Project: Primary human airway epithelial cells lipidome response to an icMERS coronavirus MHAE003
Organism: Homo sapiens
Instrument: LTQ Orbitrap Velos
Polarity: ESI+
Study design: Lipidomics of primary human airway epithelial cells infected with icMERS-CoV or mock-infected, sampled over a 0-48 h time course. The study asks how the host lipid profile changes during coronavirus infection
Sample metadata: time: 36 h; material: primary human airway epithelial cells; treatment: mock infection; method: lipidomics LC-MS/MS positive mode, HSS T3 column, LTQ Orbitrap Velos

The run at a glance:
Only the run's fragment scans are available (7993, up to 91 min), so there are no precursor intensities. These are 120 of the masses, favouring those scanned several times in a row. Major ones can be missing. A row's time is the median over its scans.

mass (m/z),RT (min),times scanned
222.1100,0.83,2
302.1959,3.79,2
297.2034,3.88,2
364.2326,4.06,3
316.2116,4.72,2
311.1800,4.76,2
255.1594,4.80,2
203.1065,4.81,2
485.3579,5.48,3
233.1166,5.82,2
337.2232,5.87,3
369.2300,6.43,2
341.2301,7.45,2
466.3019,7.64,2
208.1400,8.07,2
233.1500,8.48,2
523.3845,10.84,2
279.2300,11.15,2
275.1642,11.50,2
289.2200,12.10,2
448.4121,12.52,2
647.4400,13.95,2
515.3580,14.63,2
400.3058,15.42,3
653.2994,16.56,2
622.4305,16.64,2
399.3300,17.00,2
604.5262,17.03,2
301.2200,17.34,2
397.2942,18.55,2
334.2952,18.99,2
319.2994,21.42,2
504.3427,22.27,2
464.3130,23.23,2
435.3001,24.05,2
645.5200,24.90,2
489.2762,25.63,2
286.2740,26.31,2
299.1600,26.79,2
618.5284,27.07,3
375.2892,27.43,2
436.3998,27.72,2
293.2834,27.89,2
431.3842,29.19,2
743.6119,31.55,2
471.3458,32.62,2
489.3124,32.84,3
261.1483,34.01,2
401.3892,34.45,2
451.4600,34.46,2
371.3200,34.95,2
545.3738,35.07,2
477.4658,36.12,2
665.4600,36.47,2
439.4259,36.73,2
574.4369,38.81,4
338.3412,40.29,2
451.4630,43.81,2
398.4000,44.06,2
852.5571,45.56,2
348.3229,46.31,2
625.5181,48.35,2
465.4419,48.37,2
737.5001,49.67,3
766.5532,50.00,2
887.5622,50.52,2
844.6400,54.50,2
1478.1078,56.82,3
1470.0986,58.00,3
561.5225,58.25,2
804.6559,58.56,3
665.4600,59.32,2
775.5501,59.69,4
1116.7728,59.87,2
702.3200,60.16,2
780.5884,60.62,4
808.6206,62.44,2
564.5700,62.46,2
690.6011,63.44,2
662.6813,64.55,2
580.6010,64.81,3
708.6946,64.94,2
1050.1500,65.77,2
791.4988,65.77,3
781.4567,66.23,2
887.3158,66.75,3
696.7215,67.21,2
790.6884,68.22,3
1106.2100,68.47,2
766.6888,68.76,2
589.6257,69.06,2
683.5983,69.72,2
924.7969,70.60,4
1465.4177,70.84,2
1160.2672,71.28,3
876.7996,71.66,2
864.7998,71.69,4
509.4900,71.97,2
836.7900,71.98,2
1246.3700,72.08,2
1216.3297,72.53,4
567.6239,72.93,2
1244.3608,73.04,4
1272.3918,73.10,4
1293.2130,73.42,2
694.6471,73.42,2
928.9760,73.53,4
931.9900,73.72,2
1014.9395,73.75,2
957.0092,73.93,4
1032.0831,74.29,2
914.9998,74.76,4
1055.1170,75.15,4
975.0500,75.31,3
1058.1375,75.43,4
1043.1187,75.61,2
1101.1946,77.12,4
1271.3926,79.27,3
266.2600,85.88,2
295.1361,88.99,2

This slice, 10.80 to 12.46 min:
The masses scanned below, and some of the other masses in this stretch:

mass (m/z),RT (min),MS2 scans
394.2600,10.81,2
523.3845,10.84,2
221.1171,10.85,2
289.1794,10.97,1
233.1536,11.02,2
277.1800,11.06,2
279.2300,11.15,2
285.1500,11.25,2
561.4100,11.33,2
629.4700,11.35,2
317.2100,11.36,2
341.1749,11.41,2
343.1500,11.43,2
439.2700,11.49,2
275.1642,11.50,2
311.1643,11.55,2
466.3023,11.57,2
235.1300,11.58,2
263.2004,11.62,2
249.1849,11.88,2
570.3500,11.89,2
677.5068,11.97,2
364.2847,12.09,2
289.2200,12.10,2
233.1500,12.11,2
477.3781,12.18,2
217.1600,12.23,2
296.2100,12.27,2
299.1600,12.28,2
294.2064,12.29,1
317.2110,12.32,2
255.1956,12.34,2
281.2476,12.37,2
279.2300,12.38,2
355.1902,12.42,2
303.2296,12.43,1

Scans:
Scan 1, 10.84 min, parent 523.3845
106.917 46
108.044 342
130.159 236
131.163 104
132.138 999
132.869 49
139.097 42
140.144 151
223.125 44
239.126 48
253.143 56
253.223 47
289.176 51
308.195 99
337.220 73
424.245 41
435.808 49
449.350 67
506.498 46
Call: By mass alone: 140.144 C9H18N+, 132.138 C7H18NO+, 130.159 C8H20N+.

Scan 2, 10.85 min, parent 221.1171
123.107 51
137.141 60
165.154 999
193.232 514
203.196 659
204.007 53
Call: The ion is C13H17O3+. A better scan would help confirm this. Some main peaks are unassigned, so the spectrum may be mixed.

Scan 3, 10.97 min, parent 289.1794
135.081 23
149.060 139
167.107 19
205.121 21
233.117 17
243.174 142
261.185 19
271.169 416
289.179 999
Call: The ion is C18H25O3+. A better scan would help confirm this.
Assigned peaks: 289.179: precursor; 271.169: C18H23O2+ (H2O lost); 261.185: C17H25O2+ (CO lost); 243.174: C17H23O+ (CH2O2 lost); 233.117: C14H17O3+ (C4H8 lost); 205.121: C13H17O2+ (C5H8O lost); 167.107: C10H15O2+ (C8H10O lost); 149.060: C9H9O2+ (C9H16O lost); 135.081: C9H11O+ (C9H14O2 lost)

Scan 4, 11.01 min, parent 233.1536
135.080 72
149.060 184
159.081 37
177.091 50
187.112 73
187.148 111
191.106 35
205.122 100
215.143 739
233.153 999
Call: The ion is C15H21O2+.
Assigned peaks: 233.153: precursor; 215.143: C15H19O+ (H2O lost); 205.122: C13H17O2+ (C2H4 lost); 191.106: C12H15O2+ (C3H6 lost); 187.148: C14H19+ (CH2O2 lost); 187.112: C13H15O+ (C2H6O lost); 177.091: C11H13O2+ (C4H8 lost); 159.081: C11H11O+ (C4H10O lost); 149.060: C9H9O2+ (C6H12 lost); 135.080: C9H11O+ (C6H10O lost)

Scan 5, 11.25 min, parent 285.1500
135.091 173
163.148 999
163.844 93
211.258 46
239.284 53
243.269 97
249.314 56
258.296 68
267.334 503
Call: Best ion formula, uncertain: C18H21O3+. A better scan would help confirm this.

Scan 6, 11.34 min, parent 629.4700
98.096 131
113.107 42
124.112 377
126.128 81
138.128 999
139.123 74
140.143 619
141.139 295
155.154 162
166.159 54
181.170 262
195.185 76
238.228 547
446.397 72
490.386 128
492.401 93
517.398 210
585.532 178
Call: By mass alone: 166.159 C11H20N+, 155.154 C9H19N2+, 141.139 C8H17N2+, 140.143 C9H18N+, 139.123 C8H15N2+, 138.128 C9H16N+, 126.128 C8H16N+, 124.112 C8H14N+, 98.096 C6H12N+.

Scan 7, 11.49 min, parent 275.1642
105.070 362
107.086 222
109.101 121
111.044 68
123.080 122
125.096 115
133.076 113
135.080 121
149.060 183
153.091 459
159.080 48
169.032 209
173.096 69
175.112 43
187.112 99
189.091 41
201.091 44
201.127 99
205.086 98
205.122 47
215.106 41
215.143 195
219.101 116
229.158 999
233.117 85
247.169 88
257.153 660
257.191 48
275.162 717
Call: C17H23O3+; most likely C17H22O3 as [M+H]+. No structure assigned.
Assigned peaks: 275.162: precursor; 257.153: C17H21O2+ (H2O lost); 247.169: C16H23O2+ (CO lost); 233.117: C14H17O3+ (C3H6 lost); 229.158: C16H21O+ (CH2O2 lost); 219.101: C13H15O3+ (C4H8 lost); 215.143: C15H19O+ (C2H4O2 lost); 215.106: C14H15O2+ (C3H8O lost); 205.122: C13H17O2+ (C4H6O lost); 205.086: C12H13O3+ (C5H10 lost); 201.127: C14H17O+ (C3H6O2 lost); 201.091: C13H13O2+ (C4H10O lost); 189.091: C12H13O2+ (C5H10O lost); 187.112: C13H15O+ (C4H8O2 lost); 175.112: C12H15O+ (C5H8O2 lost); 173.096: C12H13O+ (C5H10O2 lost); 159.080: C11H11O+ (C6H12O2 lost); 153.091: C9H13O2+ (C8H10O lost); 149.060: C9H9O2+ (C8H14O lost); 135.080: C9H11O+ (C8H12O2 lost); 125.096: C8H13O+ (C9H10O2 lost); 123.080: C8H11O+ (C9H12O2 lost); 111.044: C6H7O2+ (C11H16O lost); 109.101: C8H13+ (C9H10O3 lost); 107.086: C8H11+ (C9H12O3 lost); 105.070: C8H9+ (C9H14O3 lost)

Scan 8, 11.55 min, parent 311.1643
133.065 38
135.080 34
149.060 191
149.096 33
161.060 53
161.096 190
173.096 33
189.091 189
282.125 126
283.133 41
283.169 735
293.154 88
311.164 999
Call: The ion is C20H23O3+.
Assigned peaks: 311.164: precursor; 293.154: C20H21O2+ (H2O lost); 283.169: C19H23O2+ (CO lost); 283.133: C18H19O3+ (C2H4 lost); 189.091: C12H13O2+ (C8H10O lost); 173.096: C12H13O+ (C8H10O2 lost); 161.096: C11H13O+ (C9H10O2 lost); 161.060: C10H9O2+ (C10H14O lost); 149.096: C10H13O+ (C10H10O2 lost); 149.060: C9H9O2+ (C11H14O lost); 135.080: C9H11O+ (C11H12O2 lost); 133.065: C9H9O+ (C11H14O2 lost)

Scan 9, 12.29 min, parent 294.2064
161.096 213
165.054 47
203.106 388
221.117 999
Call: The ion is C17H28NO3+.
Assigned peaks: 221.117: C13H17O3+ (C4H11N lost); 165.054: C9H9O3+ (C8H19N lost); 161.096: C11H13O+ (C6H15NO2 lost)

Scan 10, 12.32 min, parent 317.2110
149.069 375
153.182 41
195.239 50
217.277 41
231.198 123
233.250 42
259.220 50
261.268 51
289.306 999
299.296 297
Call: The ion is C20H29O3+. A better scan would help confirm this. Some main peaks are unassigned, so the spectrum may be mixed.

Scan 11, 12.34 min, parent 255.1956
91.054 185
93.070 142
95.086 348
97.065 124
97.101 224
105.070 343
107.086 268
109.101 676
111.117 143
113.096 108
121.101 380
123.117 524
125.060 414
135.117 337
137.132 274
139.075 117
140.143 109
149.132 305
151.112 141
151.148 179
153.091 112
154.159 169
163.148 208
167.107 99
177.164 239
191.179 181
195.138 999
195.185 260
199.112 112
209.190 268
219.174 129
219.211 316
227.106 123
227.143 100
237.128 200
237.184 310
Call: C15H27O3+; most likely C15H26O3 as [M+H]+. No structure assigned.
Assigned peaks: 237.184: C15H25O2+ (H2O lost); 219.174: C15H23O+ (2 H2O lost); 209.190: C14H25O+ (CH2O2 lost); 195.138: C12H19O2+ (C3H8O lost); 191.179: C14H23+ (CH2O2 + H2O lost); 177.164: C13H21+ (C2H6O3 lost); 167.107: C10H15O2+ (C5H12O lost); 163.148: C12H19+ (C3H8O3 lost); 153.091: C9H13O2+ (C6H14O lost); 151.148: C11H19+ (C4H8O3 lost); 151.112: C10H15O+ (C5H12O2 lost); 149.132: C11H17+ (C4H10O3 lost); 139.075: C8H11O2+ (C7H16O lost); 137.132: C10H17+ (C5H10O3 lost); 135.117: C10H15+ (C5H12O3 lost); 125.060: C7H9O2+ (C8H18O lost); 123.117: C9H15+ (C6H12O3 lost); 121.101: C9H13+ (C6H14O3 lost); 113.096: C7H13O+ (C8H14O2 lost); 111.117: C8H15+ (C7H12O3 lost); 109.101: C8H13+ (C7H14O3 lost); 107.086: C8H11+ (C7H16O3 lost); 105.070: C8H9+; 97.101: C7H13+ (C8H14O3 lost); 97.065: C6H9O+ (C9H18O2 lost); 95.086: C7H11+ (C8H16O3 lost); 93.070: C7H9+ (C8H18O3 lost); 91.054: C7H7+

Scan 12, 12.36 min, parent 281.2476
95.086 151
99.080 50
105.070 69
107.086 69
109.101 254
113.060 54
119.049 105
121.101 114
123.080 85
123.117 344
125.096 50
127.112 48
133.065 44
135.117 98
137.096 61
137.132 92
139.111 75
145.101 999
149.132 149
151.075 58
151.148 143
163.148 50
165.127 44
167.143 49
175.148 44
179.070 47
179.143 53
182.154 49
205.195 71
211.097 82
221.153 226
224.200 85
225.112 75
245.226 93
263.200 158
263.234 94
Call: The ion is C18H33O2+.
Assigned peaks: 245.226: C18H29+ (2 H2O lost); 205.195: C15H25+ (C3H8O2 lost); 179.143: C12H19O+ (C6H14O lost); 167.143: C11H19O+ (C7H14O lost); 165.127: C11H17O+ (C7H16O lost); 163.148: C12H19+ (C6H14O2 lost); 151.148: C11H19+ (C7H14O2 lost); 149.132: C11H17+ (C7H16O2 lost); 145.101: C11H13+; 139.111: C9H15O+ (C9H18O lost); 137.132: C10H17+ (C8H16O2 lost); 137.096: C9H13O+ (C9H20O lost); 135.117: C10H15+ (C8H18O2 lost); 127.112: C8H15O+ (C10H18O lost); 125.096: C8H13O+ (C10H20O lost); 123.117: C9H15+ (C9H18O2 lost); 123.080: C8H11O+ (C10H22O lost); 121.101: C9H13+ (C9H20O2 lost); 113.060: C6H9O2+ (C12H24 lost); 109.101: C8H13+ (C10H20O2 lost); 107.086: C8H11+ (C10H22O2 lost); 105.070: C8H9+; 99.080: C6H11O+ (C12H22O lost); 95.086: C7H11+ (C11H22O2 lost)

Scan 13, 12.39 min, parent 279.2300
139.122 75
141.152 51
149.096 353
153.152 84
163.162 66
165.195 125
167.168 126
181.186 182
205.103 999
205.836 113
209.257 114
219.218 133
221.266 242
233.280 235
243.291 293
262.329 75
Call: The ion is C18H31O2+. A better scan would help confirm this. Some main peaks are unassigned, so the spectrum may be mixed.

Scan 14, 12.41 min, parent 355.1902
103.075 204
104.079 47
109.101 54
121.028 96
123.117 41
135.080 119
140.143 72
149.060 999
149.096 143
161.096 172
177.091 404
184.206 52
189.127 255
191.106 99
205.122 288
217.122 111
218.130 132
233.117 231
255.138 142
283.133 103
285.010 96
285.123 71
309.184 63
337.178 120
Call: The ion is C22H27O4+.
Assigned peaks: 337.178: C22H25O3+ (H2O lost); 309.184: C21H25O2+ (CH2O2 lost); 283.133: C18H19O3+ (C4H8O lost); 255.138: C17H19O2+ (C5H8O2 lost); 233.117: C14H17O3+ (C8H10O lost); 217.122: C14H17O2+ (C8H10O2 lost); 205.122: C13H17O2+ (C9H10O2 lost); 191.106: C12H15O2+ (C10H12O2 lost); 189.127: C13H17O+ (C9H10O3 lost); 177.091: C11H13O2+ (C11H14O2 lost); 161.096: C11H13O+ (C11H14O3 lost); 149.096: C10H13O+; 149.060: C9H9O2+; 135.080: C9H11O+; 123.117: C9H15+; 121.028: C7H5O2+; 109.101: C8H13+; 103.075: C5H11O2+

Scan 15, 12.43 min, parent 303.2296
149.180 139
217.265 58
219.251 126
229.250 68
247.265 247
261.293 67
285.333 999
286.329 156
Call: The ion is C18H32NaO2+. This ion alone may not settle the call. Some main peaks are unassigned, so the spectrum may be mixed.

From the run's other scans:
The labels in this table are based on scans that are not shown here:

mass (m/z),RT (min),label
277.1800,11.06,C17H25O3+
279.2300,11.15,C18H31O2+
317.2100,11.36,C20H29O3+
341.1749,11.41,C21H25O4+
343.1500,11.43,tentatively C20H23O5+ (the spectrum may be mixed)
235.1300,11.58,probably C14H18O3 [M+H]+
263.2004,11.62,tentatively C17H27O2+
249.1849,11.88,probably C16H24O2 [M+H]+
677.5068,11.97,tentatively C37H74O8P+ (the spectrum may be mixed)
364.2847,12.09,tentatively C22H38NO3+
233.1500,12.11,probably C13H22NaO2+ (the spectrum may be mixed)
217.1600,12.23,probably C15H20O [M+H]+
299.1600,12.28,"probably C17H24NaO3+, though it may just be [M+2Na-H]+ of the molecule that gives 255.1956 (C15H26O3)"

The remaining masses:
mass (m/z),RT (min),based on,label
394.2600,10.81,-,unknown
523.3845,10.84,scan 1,unknown
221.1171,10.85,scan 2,probably C13H17O3+ (the spectrum may be mixed)
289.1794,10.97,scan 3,probably C18H25O3+
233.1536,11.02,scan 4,C15H21O2+
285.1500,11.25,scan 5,tentatively C18H21O3+
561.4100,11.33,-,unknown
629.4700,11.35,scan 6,unknown
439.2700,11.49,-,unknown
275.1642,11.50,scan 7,probably C17H22O3 [M+H]+
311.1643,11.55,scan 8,C20H23O3+
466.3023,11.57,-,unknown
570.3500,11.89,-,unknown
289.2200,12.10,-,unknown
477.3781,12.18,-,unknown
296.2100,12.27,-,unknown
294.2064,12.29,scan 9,C17H28NO3+
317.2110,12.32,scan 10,probably C20H29O3+ (the spectrum may be mixed)
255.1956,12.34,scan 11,probably C15H26O3 [M+H]+
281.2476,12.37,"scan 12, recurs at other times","C18H33O2+ (perhaps background, or a peak's tail)"
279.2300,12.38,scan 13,probably C18H31O2+ (the spectrum may be mixed)
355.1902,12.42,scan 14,C22H27O4+
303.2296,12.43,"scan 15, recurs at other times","probably C18H32NaO2+ (the spectrum may be mixed) (perhaps background, or a peak's tail)"